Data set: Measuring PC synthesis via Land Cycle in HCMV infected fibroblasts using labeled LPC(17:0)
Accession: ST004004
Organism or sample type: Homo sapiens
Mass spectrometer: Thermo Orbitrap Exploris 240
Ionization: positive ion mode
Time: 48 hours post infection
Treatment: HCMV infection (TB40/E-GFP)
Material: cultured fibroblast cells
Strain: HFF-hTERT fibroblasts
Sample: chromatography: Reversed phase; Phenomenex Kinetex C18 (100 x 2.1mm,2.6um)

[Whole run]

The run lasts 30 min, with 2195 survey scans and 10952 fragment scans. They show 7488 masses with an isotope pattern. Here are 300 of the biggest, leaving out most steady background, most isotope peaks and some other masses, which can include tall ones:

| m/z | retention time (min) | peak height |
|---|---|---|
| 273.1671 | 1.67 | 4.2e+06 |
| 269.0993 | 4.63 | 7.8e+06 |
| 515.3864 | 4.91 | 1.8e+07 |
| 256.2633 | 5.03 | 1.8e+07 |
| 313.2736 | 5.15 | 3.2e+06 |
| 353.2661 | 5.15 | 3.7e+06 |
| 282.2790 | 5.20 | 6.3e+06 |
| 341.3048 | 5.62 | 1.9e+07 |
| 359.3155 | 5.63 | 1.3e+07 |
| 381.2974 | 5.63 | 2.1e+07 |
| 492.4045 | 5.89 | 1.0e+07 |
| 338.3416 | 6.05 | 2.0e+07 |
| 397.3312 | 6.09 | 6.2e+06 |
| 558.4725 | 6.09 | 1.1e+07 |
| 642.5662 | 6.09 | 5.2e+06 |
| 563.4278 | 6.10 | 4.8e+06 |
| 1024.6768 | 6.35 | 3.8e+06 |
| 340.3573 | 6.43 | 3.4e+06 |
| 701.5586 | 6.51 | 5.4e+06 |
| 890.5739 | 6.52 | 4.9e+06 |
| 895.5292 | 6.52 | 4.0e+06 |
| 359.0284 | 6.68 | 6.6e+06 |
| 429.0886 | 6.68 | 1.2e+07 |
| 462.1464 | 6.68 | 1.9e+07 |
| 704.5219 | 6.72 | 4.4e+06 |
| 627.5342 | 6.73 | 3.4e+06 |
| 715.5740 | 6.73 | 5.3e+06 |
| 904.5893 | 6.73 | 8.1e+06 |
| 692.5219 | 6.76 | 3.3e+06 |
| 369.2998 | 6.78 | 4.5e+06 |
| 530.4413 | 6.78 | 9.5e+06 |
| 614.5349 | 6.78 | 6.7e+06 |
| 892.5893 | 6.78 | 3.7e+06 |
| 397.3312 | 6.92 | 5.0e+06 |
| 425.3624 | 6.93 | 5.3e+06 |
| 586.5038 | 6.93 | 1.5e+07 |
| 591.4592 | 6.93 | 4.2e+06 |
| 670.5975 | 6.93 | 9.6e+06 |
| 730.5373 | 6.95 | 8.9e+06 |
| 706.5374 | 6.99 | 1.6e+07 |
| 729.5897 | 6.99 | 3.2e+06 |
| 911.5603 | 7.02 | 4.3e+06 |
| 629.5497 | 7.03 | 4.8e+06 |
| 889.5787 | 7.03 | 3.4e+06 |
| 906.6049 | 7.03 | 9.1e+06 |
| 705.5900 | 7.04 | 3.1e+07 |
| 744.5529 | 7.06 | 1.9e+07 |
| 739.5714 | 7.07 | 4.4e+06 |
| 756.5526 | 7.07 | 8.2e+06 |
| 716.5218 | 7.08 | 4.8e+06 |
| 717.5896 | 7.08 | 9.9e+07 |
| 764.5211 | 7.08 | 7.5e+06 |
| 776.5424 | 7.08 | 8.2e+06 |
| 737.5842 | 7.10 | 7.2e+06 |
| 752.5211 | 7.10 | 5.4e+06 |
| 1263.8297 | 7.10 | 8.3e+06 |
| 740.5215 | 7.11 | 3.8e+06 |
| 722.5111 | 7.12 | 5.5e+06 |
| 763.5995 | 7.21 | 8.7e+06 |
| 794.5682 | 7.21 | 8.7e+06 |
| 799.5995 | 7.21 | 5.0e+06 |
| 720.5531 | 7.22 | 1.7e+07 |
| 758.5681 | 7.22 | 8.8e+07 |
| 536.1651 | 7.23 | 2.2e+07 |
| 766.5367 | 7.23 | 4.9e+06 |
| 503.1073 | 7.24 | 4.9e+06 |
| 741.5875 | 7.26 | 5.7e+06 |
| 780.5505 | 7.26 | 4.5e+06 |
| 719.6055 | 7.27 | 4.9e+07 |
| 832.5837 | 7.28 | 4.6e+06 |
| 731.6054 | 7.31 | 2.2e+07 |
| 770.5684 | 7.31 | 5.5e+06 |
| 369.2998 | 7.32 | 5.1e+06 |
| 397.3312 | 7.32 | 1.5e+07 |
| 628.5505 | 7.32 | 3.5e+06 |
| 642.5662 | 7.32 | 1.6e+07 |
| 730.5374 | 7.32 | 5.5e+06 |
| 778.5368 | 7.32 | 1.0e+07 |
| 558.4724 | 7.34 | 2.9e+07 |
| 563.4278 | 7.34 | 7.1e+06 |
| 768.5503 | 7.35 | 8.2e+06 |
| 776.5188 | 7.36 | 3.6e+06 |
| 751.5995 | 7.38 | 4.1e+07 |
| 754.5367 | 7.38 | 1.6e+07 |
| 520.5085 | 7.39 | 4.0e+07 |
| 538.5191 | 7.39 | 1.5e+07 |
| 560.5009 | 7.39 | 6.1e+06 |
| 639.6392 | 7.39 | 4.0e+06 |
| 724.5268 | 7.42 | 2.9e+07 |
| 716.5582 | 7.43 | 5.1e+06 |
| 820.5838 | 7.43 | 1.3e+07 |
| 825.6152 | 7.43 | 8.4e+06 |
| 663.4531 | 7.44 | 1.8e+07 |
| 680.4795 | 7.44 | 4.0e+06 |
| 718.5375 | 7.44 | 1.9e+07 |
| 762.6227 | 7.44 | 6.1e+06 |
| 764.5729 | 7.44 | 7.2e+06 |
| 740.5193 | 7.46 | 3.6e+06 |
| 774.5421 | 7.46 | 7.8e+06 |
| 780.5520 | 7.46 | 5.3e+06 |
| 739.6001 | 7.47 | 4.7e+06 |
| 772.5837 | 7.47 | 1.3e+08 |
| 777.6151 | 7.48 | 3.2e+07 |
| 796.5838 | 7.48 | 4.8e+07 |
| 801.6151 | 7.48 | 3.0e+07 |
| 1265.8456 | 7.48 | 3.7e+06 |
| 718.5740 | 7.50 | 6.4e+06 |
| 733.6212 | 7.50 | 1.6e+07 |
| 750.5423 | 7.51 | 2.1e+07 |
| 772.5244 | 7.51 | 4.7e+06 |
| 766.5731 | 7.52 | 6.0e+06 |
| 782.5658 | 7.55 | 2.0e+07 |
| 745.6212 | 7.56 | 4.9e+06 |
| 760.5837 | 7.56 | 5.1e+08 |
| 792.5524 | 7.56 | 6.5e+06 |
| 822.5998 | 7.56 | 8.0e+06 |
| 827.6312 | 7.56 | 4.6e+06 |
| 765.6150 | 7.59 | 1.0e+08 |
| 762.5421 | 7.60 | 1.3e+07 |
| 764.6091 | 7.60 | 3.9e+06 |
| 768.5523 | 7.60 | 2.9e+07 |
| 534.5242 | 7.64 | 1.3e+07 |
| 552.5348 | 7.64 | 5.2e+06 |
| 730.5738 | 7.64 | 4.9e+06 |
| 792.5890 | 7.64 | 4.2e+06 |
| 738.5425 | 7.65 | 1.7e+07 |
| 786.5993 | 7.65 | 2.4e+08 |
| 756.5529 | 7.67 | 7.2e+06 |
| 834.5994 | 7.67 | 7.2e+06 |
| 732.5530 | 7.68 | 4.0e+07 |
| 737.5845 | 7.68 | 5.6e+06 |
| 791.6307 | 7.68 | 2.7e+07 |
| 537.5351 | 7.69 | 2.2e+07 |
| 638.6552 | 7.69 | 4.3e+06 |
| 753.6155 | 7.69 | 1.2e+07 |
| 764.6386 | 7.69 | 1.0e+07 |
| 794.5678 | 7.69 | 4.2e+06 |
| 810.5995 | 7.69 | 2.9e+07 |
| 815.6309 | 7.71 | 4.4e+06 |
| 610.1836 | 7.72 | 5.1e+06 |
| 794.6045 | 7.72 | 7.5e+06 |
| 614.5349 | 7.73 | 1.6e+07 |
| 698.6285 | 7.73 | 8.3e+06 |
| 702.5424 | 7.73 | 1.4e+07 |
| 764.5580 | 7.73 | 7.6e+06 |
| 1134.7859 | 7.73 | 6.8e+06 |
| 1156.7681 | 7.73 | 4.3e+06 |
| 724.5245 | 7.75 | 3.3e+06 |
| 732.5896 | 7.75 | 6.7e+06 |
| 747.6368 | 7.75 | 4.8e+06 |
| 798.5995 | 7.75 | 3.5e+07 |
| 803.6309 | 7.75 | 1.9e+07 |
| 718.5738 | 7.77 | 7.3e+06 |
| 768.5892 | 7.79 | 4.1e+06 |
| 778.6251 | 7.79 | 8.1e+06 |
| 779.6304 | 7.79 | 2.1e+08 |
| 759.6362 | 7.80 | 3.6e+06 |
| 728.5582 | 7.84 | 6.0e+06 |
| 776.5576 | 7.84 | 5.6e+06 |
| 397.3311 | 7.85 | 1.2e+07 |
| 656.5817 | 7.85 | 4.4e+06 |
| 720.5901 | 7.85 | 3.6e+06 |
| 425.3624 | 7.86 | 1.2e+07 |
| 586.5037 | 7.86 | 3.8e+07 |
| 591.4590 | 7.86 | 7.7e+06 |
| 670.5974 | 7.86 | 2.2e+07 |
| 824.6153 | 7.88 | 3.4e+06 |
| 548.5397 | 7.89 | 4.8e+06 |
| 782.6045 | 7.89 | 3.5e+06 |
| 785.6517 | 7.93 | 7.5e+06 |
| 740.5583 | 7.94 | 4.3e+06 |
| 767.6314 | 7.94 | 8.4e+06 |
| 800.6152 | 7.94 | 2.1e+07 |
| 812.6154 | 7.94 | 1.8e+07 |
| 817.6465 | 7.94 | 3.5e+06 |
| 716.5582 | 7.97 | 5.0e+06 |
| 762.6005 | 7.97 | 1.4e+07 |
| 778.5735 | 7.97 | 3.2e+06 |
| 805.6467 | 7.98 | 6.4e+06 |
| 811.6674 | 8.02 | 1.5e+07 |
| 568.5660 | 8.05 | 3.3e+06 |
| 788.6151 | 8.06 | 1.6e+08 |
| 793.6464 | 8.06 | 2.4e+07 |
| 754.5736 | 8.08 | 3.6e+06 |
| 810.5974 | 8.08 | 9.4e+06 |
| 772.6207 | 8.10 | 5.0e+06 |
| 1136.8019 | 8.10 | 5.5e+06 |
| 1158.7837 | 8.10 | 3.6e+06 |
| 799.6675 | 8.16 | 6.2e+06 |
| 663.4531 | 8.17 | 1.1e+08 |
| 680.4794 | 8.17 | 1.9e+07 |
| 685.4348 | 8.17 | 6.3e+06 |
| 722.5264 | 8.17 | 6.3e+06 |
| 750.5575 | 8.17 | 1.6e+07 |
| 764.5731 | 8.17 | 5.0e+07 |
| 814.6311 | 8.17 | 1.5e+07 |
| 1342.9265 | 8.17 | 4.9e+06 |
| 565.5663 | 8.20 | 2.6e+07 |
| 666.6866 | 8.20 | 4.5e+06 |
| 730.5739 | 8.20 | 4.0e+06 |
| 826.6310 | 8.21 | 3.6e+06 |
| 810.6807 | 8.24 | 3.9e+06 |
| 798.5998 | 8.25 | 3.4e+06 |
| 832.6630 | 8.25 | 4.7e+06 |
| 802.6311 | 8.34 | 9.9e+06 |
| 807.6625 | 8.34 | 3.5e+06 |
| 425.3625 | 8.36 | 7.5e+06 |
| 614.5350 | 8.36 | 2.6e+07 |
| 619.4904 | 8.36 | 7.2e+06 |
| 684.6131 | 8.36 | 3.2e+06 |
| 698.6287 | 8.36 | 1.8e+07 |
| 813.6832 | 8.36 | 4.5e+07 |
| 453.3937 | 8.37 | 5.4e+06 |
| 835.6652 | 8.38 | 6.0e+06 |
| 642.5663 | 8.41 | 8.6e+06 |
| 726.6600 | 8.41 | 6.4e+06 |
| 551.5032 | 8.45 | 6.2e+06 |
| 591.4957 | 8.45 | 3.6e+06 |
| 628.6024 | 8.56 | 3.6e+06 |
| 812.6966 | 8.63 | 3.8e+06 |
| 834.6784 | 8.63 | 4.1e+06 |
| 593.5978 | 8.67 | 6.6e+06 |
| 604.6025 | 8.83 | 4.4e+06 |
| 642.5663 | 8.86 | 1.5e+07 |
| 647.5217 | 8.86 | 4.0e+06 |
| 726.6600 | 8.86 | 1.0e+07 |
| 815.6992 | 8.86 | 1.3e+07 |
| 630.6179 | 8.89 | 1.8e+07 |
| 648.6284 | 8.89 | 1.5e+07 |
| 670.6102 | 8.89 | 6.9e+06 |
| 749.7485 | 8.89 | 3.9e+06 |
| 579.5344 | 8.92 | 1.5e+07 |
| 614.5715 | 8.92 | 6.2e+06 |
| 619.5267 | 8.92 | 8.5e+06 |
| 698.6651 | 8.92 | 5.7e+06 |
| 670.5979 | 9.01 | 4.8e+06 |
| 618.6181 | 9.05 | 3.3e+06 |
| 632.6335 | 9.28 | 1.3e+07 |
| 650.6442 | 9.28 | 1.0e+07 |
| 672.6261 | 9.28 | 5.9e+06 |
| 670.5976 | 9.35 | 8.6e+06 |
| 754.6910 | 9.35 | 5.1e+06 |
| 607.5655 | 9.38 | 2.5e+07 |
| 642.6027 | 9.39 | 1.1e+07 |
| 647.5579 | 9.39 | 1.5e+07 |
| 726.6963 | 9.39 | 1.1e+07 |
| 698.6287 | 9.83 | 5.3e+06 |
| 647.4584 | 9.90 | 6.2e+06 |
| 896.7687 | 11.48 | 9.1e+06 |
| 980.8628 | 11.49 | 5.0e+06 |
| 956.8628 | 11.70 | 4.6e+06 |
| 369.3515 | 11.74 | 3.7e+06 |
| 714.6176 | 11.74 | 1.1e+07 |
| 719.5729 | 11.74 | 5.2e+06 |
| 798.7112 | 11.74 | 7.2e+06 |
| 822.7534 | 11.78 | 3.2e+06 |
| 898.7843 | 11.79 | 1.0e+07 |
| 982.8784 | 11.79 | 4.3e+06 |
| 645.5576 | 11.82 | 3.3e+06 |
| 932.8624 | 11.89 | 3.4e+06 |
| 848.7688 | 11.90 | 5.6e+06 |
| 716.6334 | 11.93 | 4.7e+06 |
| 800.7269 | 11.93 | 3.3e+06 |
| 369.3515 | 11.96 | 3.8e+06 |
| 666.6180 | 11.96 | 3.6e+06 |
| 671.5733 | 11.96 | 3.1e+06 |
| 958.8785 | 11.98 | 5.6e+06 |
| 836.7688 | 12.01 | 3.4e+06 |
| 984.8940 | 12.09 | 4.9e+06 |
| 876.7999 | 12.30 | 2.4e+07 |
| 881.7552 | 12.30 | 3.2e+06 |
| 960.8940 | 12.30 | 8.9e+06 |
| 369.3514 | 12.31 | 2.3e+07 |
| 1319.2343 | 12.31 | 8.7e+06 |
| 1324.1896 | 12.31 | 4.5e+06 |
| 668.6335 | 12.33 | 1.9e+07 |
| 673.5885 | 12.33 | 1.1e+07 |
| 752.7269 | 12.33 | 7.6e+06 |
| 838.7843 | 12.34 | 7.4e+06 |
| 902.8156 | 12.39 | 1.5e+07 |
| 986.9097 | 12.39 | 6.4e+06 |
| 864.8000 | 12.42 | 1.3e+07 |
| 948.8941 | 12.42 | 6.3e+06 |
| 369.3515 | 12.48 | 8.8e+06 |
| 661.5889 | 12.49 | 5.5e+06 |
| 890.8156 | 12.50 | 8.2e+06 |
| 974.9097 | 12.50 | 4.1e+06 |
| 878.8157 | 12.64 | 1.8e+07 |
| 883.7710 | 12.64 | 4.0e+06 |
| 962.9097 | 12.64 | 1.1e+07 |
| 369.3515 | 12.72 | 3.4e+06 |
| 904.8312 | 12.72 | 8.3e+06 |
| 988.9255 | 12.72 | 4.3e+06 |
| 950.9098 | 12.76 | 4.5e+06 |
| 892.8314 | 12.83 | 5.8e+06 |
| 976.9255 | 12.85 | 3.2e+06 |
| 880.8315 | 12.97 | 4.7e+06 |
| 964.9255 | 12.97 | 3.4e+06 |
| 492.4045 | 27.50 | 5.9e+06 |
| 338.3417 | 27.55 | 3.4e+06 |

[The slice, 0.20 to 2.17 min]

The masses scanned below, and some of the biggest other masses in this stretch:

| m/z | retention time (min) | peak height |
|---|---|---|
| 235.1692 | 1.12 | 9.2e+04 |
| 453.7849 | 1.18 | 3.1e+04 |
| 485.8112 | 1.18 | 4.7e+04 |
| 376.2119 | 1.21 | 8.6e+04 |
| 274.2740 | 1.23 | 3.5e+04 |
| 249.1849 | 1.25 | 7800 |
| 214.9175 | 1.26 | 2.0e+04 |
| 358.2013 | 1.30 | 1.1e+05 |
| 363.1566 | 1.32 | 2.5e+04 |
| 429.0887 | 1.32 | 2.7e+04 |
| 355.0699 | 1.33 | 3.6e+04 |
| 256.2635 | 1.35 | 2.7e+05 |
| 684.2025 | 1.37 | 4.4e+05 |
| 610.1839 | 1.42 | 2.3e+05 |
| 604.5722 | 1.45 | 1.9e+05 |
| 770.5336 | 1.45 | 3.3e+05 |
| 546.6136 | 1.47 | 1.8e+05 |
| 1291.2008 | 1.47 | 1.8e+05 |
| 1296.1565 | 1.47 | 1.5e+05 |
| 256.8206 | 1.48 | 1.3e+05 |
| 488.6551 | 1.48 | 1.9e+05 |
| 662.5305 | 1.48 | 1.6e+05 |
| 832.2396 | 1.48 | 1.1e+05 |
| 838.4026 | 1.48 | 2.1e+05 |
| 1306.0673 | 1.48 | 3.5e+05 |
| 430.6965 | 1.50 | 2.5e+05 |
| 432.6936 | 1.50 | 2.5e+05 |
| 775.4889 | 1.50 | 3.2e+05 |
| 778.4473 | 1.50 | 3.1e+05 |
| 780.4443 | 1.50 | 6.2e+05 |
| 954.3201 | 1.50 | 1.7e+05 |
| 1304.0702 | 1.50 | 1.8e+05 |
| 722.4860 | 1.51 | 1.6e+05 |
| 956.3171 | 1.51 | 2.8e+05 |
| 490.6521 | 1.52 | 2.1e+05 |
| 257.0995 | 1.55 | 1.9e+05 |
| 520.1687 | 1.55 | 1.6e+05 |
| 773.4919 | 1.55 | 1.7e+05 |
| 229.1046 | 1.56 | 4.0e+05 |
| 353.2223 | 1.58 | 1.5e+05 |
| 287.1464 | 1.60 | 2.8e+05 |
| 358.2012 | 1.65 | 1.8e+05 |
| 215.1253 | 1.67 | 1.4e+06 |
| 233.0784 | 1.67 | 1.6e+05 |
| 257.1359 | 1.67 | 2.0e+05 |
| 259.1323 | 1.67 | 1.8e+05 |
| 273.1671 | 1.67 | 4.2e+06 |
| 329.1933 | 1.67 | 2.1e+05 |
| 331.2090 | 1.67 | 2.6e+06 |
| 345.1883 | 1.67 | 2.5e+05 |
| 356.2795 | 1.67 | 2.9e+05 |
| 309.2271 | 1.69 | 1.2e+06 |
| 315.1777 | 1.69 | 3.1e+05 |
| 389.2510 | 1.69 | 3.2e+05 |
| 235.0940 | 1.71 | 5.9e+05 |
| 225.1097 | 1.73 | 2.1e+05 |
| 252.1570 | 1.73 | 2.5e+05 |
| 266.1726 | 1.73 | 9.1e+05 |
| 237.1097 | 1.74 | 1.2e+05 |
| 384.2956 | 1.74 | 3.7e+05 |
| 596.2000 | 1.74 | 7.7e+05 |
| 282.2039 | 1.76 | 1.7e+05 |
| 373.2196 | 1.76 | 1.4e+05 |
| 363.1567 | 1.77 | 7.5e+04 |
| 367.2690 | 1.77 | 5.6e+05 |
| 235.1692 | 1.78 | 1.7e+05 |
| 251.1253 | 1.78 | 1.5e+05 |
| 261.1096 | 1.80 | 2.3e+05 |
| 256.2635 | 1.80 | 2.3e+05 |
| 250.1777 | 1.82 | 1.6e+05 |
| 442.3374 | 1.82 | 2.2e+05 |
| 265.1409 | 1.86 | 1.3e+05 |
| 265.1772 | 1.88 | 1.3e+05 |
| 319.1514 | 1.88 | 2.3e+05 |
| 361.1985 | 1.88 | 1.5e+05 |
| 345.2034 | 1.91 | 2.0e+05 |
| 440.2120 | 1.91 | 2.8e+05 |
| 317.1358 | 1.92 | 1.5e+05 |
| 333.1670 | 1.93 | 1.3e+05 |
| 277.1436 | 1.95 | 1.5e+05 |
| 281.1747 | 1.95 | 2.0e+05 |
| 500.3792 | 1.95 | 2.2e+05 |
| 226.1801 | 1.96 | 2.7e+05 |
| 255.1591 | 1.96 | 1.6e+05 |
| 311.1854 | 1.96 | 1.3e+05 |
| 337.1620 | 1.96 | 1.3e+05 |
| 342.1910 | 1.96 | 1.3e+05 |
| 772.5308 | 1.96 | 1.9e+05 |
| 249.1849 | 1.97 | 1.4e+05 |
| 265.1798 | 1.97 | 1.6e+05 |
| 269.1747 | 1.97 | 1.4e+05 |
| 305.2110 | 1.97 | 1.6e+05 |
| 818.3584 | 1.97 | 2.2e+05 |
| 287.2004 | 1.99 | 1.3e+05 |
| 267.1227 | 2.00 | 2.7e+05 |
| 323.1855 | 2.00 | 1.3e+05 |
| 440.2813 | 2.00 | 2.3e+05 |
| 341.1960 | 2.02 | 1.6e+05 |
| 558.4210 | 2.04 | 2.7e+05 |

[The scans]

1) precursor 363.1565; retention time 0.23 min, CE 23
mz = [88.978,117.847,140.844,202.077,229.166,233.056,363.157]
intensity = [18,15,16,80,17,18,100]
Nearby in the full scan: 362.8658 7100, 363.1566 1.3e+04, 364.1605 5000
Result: Tentative composition C21H24NaO4+. This ion alone may not settle the call. Some main peaks are unassigned, so the spectrum may be mixed.

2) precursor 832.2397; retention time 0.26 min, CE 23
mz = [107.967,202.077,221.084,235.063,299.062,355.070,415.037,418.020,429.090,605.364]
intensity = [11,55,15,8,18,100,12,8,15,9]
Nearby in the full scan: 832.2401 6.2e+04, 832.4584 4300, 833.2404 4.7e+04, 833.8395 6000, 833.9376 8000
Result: Likely siloxane background ion.

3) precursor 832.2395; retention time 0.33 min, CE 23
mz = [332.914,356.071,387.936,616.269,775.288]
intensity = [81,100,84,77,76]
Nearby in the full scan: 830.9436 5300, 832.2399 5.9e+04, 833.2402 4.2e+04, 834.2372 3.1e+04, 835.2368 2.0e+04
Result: Likely siloxane background ion. This scan alone may not settle the call.

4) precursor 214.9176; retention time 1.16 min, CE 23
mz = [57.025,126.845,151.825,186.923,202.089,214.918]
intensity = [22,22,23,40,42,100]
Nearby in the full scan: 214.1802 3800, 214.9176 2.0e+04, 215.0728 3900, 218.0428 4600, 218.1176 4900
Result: Neutral losses: CO to 186.923. Tentative composition C5HClNaO4S+. This scan alone may not settle the call.

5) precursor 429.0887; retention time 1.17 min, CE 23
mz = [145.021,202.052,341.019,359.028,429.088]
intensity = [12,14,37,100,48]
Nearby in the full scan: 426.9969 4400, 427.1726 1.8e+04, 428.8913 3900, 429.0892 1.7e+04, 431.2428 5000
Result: Likely siloxane background ion. This scan alone may not settle the call.

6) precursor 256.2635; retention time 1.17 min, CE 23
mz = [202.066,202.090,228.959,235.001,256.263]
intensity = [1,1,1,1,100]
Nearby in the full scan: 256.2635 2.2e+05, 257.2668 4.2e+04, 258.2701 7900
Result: Tentative composition C16H34NO+.

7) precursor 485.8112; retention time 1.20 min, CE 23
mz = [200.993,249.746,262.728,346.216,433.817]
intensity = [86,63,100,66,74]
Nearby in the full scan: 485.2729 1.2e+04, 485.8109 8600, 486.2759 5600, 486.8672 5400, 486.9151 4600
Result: Likely inorganic or metal-containing ion. The spectrum may be mixed.

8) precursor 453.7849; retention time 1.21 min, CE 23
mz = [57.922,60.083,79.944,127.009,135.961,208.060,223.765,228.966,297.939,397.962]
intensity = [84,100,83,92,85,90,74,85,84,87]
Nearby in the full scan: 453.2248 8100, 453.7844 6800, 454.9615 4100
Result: Likely inorganic or metal-containing ion. The spectrum may be mixed.

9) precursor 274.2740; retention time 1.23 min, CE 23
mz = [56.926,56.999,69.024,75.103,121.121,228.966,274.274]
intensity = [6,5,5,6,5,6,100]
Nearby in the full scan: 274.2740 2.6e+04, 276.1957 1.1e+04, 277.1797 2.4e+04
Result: Tentative composition C16H36NO2+.

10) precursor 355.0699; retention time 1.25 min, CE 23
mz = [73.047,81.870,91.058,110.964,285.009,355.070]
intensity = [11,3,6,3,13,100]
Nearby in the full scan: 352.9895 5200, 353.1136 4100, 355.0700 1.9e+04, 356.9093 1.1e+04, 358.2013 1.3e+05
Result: Likely siloxane background ion. This scan alone may not settle the call.

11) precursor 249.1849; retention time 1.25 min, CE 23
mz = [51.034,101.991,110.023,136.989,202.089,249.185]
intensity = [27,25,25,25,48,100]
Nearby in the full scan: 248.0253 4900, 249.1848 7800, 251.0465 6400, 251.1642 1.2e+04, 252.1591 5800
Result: Tentative composition C16H25O2+. Some main peaks are unassigned, so the spectrum may be mixed.

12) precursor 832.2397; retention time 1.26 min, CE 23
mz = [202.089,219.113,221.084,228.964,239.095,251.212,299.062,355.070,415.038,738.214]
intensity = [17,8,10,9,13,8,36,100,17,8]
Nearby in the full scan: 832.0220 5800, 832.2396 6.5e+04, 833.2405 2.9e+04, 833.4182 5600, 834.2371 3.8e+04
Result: Likely siloxane background ion. This scan alone may not settle the call.

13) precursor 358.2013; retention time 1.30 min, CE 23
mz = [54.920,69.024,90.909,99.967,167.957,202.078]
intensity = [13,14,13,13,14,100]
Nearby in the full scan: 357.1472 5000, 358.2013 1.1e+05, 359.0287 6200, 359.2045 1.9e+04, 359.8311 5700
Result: The ion is C21H28NO4+. This scan alone may not settle the call. Some main peaks are unassigned, so the spectrum may be mixed.

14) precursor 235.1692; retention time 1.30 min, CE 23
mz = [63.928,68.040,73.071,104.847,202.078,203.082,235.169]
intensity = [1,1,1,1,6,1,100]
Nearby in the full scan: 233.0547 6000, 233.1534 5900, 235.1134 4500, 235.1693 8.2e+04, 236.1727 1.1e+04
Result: Tentative composition C15H23O2+. This scan alone may not settle the call.

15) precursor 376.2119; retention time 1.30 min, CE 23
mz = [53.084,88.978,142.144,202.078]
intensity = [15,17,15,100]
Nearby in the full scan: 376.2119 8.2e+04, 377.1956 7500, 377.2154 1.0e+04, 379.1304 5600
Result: Tentative composition C21H30NO5+. This scan alone may not settle the call.

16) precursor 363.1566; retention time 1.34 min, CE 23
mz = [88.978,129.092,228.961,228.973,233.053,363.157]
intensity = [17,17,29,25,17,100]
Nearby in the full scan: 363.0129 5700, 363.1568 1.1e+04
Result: Tentative composition C21H24NaO4+. This ion alone may not settle the call.

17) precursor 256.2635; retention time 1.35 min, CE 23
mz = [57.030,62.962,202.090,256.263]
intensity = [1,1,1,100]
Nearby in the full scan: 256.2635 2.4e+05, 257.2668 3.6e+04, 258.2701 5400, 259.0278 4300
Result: Tentative composition C16H34NO+. This ion alone may not settle the call.

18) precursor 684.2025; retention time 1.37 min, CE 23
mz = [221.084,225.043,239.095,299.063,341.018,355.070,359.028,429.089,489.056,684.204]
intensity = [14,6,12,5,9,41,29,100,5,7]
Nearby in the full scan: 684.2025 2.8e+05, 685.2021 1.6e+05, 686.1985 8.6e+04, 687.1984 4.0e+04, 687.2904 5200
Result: Likely siloxane background ion.

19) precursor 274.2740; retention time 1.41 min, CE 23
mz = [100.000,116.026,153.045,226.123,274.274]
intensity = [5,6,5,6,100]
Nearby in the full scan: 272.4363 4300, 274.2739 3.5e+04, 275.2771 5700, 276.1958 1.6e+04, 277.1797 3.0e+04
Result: Tentative composition C16H36NO2+. This scan alone may not settle the call.

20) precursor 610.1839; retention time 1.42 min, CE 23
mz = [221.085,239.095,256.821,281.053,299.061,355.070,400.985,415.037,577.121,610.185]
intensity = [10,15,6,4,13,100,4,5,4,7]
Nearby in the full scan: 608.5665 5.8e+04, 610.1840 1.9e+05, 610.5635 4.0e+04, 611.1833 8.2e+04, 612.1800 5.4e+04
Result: Likely siloxane background ion.

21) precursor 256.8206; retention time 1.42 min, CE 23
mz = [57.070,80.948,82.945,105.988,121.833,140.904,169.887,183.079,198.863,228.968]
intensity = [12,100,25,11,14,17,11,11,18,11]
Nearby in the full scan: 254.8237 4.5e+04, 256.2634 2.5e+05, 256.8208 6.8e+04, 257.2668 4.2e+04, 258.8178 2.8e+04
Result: Likely inorganic or metal-containing ion. The spectrum may be mixed.

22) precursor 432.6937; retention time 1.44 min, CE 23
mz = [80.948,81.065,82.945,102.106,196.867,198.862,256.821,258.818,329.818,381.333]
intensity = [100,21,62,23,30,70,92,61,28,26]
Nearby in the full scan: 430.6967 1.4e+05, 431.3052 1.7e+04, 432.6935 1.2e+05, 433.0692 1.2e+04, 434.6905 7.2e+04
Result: Likely inorganic or metal-containing ion.

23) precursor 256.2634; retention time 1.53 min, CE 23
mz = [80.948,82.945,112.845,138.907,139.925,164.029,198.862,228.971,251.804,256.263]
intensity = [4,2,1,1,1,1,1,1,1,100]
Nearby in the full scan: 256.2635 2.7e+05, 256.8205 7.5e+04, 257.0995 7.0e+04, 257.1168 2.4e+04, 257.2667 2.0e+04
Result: The ion is C16H34NO+. May be an in-source fragment.

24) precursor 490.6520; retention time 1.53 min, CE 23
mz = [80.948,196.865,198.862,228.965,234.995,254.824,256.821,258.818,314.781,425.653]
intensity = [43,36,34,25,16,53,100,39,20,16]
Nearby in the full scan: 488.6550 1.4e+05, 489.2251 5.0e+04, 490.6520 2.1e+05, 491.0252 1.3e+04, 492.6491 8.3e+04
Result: Likely inorganic or metal-containing ion.

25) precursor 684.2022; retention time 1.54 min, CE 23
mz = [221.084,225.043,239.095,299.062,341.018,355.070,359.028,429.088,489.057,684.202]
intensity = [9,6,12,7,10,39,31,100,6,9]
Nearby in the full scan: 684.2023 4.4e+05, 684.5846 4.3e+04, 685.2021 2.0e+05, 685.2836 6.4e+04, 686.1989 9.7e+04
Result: Likely siloxane background ion.

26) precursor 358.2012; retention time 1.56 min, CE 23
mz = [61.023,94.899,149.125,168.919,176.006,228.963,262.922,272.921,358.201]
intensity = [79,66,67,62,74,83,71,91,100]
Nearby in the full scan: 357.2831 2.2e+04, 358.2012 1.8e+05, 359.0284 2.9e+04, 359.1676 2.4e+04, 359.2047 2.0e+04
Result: Tentative composition C21H28NO4+. This scan alone may not settle the call.

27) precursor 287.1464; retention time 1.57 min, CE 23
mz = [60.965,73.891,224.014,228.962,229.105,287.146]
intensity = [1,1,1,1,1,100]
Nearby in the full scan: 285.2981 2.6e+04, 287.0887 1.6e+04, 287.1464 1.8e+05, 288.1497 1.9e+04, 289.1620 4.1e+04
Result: Tentative composition C12H24NaO6+.

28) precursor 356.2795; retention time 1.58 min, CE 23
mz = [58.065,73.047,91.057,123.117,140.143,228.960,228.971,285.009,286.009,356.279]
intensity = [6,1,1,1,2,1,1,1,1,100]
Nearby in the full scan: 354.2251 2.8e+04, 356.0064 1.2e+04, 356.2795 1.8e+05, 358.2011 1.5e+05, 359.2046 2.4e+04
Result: The ion is C20H38NO4+. This scan alone may not settle the call.

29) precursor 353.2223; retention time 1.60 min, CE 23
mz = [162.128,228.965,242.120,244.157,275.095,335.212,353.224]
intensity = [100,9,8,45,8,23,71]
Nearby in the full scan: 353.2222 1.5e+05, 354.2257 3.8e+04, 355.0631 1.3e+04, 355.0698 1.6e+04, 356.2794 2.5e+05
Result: Fragments: 335.212 C22H27N2O+, 162.128 C11H16N+. The ion is C22H29N2O2+. Class: Oxazinanes.

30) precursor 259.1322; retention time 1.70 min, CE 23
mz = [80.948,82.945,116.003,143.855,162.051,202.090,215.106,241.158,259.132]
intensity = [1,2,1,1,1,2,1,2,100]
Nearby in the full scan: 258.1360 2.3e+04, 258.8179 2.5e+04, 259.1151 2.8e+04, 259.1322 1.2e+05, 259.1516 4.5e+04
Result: Tentative composition C16H19O3+. This scan alone may not settle the call.

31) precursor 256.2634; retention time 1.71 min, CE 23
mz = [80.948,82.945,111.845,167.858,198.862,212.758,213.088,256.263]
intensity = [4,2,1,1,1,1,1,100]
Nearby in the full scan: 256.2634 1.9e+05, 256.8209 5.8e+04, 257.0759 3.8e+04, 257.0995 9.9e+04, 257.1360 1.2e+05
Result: Tentative composition C16H34NO+. This scan alone may not settle the call.

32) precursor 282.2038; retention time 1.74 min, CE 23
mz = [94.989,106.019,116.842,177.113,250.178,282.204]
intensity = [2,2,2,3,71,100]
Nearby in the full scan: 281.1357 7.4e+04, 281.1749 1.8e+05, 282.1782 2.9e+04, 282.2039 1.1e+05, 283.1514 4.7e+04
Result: Neutral losses: CH4O to 250.178. Tentative composition C14H29NNaO3+.

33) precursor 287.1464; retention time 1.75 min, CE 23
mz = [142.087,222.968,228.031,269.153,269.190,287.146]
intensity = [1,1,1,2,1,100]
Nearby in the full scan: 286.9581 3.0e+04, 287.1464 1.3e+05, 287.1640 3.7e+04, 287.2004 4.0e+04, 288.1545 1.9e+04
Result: Tentative composition C12H24NaO6+. This scan alone may not settle the call.

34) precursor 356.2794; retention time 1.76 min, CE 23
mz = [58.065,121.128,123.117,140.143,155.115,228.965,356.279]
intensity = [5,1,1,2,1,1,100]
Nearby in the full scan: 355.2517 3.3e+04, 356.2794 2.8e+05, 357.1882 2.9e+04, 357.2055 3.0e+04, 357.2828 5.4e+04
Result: Assigned product ions: 140.143 C9H18N+, 58.065 C3H8N+. Likely formula C20H37NO4 ([M+H]+, ion C20H38NO4+).
Structure candidates for C20H37NO4 [M+H]+, most likely first: COC(=O)CCCCCCCCC(=O)OC1CC(C)(C)NC(C)(C)C1 (in silico) (0.11); CCC(C)(CC(C)(C)C(=O)OC)C(=O)OC1CC(C)(C)NC(C)(C)C1 (0.03); none of these (0.86)

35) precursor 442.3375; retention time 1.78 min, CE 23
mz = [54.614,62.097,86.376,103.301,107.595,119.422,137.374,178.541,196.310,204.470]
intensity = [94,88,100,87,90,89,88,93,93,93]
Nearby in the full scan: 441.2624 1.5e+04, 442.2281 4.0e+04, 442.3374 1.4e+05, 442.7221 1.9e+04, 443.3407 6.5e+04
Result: Tentative composition C21H48NO8+. This scan alone may not settle the call.

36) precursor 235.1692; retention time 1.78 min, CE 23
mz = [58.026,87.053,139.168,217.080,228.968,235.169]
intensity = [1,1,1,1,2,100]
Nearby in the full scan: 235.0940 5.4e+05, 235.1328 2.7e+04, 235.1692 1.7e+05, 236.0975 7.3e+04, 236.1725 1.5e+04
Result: Tentative composition C15H23O2+. This scan alone may not settle the call. The spectrum may be mixed.

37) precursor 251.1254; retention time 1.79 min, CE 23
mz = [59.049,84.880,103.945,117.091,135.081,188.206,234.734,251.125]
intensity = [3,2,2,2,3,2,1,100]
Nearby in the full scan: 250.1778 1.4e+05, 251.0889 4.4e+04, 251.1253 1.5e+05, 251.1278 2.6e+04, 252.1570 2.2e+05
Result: Tentative composition C12H20NaO4+. The call may need more than this one scan. The spectrum may be mixed.

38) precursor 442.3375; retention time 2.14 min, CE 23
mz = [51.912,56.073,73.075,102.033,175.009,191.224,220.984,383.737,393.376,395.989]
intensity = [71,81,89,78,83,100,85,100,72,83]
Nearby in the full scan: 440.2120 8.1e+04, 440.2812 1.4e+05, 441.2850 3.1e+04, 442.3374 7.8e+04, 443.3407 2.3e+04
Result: Tentative composition C21H48NO8+. This ion alone may not settle the call. Some main peaks are unassigned, so the spectrum may be mixed.

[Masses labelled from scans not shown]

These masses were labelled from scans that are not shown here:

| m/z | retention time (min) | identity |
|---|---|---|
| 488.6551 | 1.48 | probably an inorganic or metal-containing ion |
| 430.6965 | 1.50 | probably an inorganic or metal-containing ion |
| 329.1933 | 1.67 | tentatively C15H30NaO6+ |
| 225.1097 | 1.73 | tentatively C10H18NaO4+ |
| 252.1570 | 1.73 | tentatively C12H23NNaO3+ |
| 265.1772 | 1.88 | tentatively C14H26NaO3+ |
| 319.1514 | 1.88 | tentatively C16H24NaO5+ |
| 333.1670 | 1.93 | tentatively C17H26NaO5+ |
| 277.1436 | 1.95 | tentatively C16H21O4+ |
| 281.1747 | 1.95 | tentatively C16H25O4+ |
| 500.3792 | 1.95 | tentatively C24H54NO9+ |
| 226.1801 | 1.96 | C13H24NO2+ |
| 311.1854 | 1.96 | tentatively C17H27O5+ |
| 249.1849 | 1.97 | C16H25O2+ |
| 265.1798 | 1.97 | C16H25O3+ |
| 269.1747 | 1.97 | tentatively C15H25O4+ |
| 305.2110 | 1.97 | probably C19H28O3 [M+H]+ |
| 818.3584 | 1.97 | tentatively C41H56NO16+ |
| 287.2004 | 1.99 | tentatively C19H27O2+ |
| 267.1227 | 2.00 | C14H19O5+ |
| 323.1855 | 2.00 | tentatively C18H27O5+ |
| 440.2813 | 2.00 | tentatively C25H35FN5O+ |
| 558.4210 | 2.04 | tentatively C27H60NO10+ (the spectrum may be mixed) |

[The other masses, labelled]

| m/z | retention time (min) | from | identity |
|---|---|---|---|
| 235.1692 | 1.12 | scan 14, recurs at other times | tentatively C15H23O2+ (perhaps background, or a peak's tail) |
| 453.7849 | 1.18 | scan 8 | probably an inorganic or metal-containing ion |
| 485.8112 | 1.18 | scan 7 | probably an inorganic or metal-containing ion |
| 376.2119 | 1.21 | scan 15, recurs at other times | tentatively C21H30NO5+ (perhaps background, or a peak's tail) |
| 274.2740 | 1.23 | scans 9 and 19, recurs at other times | tentatively C16H36NO2+ (perhaps background, or a peak's tail) |
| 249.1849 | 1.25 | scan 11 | tentatively C16H25O2+ (the spectrum may be mixed) |
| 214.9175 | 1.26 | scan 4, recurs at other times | tentatively C5HClNaO4S+ (perhaps background, or a peak's tail) |
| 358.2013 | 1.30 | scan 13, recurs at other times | probably C21H28NO4+ (the spectrum may be mixed) (perhaps background, or a peak's tail) |
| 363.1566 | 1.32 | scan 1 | tentatively C21H24NaO4+ (the spectrum may be mixed) |
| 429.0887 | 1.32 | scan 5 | probably a siloxane background ion |
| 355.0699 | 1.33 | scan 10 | probably a siloxane background ion |
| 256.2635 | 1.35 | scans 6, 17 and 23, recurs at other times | tentatively C16H34NO+ (perhaps background, or a peak's tail) |
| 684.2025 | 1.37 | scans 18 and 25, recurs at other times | probably a siloxane background ion (perhaps background, or a peak's tail) |
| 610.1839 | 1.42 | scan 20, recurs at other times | probably a siloxane background ion (perhaps background, or a peak's tail) |
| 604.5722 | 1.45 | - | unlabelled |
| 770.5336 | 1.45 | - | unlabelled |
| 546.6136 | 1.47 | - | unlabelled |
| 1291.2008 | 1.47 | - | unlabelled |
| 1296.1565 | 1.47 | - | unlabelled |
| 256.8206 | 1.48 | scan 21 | probably an inorganic or metal-containing ion |
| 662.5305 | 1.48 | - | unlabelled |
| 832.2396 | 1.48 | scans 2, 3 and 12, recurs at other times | probably a siloxane background ion (perhaps background, or a peak's tail) |
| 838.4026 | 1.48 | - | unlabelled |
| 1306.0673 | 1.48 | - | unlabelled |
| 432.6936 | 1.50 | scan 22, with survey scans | probably an isotope peak of 430.6965 |
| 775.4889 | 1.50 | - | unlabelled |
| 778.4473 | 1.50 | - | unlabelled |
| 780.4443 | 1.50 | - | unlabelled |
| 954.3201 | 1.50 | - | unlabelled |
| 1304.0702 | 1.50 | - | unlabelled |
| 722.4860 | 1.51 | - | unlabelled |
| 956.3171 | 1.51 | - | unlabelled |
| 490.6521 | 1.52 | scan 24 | probably an inorganic or metal-containing ion |
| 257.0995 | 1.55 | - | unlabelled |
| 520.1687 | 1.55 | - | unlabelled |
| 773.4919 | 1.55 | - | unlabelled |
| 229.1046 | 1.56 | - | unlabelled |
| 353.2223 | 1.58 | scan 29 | C22H29N2O2+ |
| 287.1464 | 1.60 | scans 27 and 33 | tentatively C12H24NaO6+ |
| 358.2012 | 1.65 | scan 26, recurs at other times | tentatively C21H28NO4+ (perhaps background, or a peak's tail) |
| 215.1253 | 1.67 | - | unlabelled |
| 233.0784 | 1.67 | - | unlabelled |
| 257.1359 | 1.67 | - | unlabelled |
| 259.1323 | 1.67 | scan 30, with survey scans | probably an isotope peak of 257.1359, and not the ion that its scan alone suggests |
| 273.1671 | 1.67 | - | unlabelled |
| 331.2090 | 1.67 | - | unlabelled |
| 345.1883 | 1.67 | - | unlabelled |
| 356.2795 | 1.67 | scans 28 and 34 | probably C20H37NO4 [M+H]+ |
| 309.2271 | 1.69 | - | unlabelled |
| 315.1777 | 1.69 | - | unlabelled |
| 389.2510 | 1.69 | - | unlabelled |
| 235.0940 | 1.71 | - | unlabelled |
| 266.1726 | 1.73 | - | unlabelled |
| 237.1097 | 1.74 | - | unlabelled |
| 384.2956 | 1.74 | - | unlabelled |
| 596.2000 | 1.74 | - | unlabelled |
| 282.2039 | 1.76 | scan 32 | tentatively C14H29NNaO3+ |
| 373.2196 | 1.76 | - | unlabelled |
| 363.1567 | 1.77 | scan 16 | tentatively C21H24NaO4+ |
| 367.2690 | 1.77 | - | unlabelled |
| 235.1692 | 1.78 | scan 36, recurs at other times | tentatively C15H23O2+ (the spectrum may be mixed) (perhaps background, or a peak's tail) |
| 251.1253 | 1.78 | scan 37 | tentatively C12H20NaO4+ (the spectrum may be mixed) |
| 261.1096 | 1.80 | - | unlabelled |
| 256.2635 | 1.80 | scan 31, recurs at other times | tentatively C16H34NO+ (perhaps background, or a peak's tail) |
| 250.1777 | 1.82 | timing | probably an in-source fragment of the molecule that gives 282.2039 (tentatively C14H29NNaO3+) |
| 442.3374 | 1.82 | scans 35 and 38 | tentatively C21H48NO8+ |
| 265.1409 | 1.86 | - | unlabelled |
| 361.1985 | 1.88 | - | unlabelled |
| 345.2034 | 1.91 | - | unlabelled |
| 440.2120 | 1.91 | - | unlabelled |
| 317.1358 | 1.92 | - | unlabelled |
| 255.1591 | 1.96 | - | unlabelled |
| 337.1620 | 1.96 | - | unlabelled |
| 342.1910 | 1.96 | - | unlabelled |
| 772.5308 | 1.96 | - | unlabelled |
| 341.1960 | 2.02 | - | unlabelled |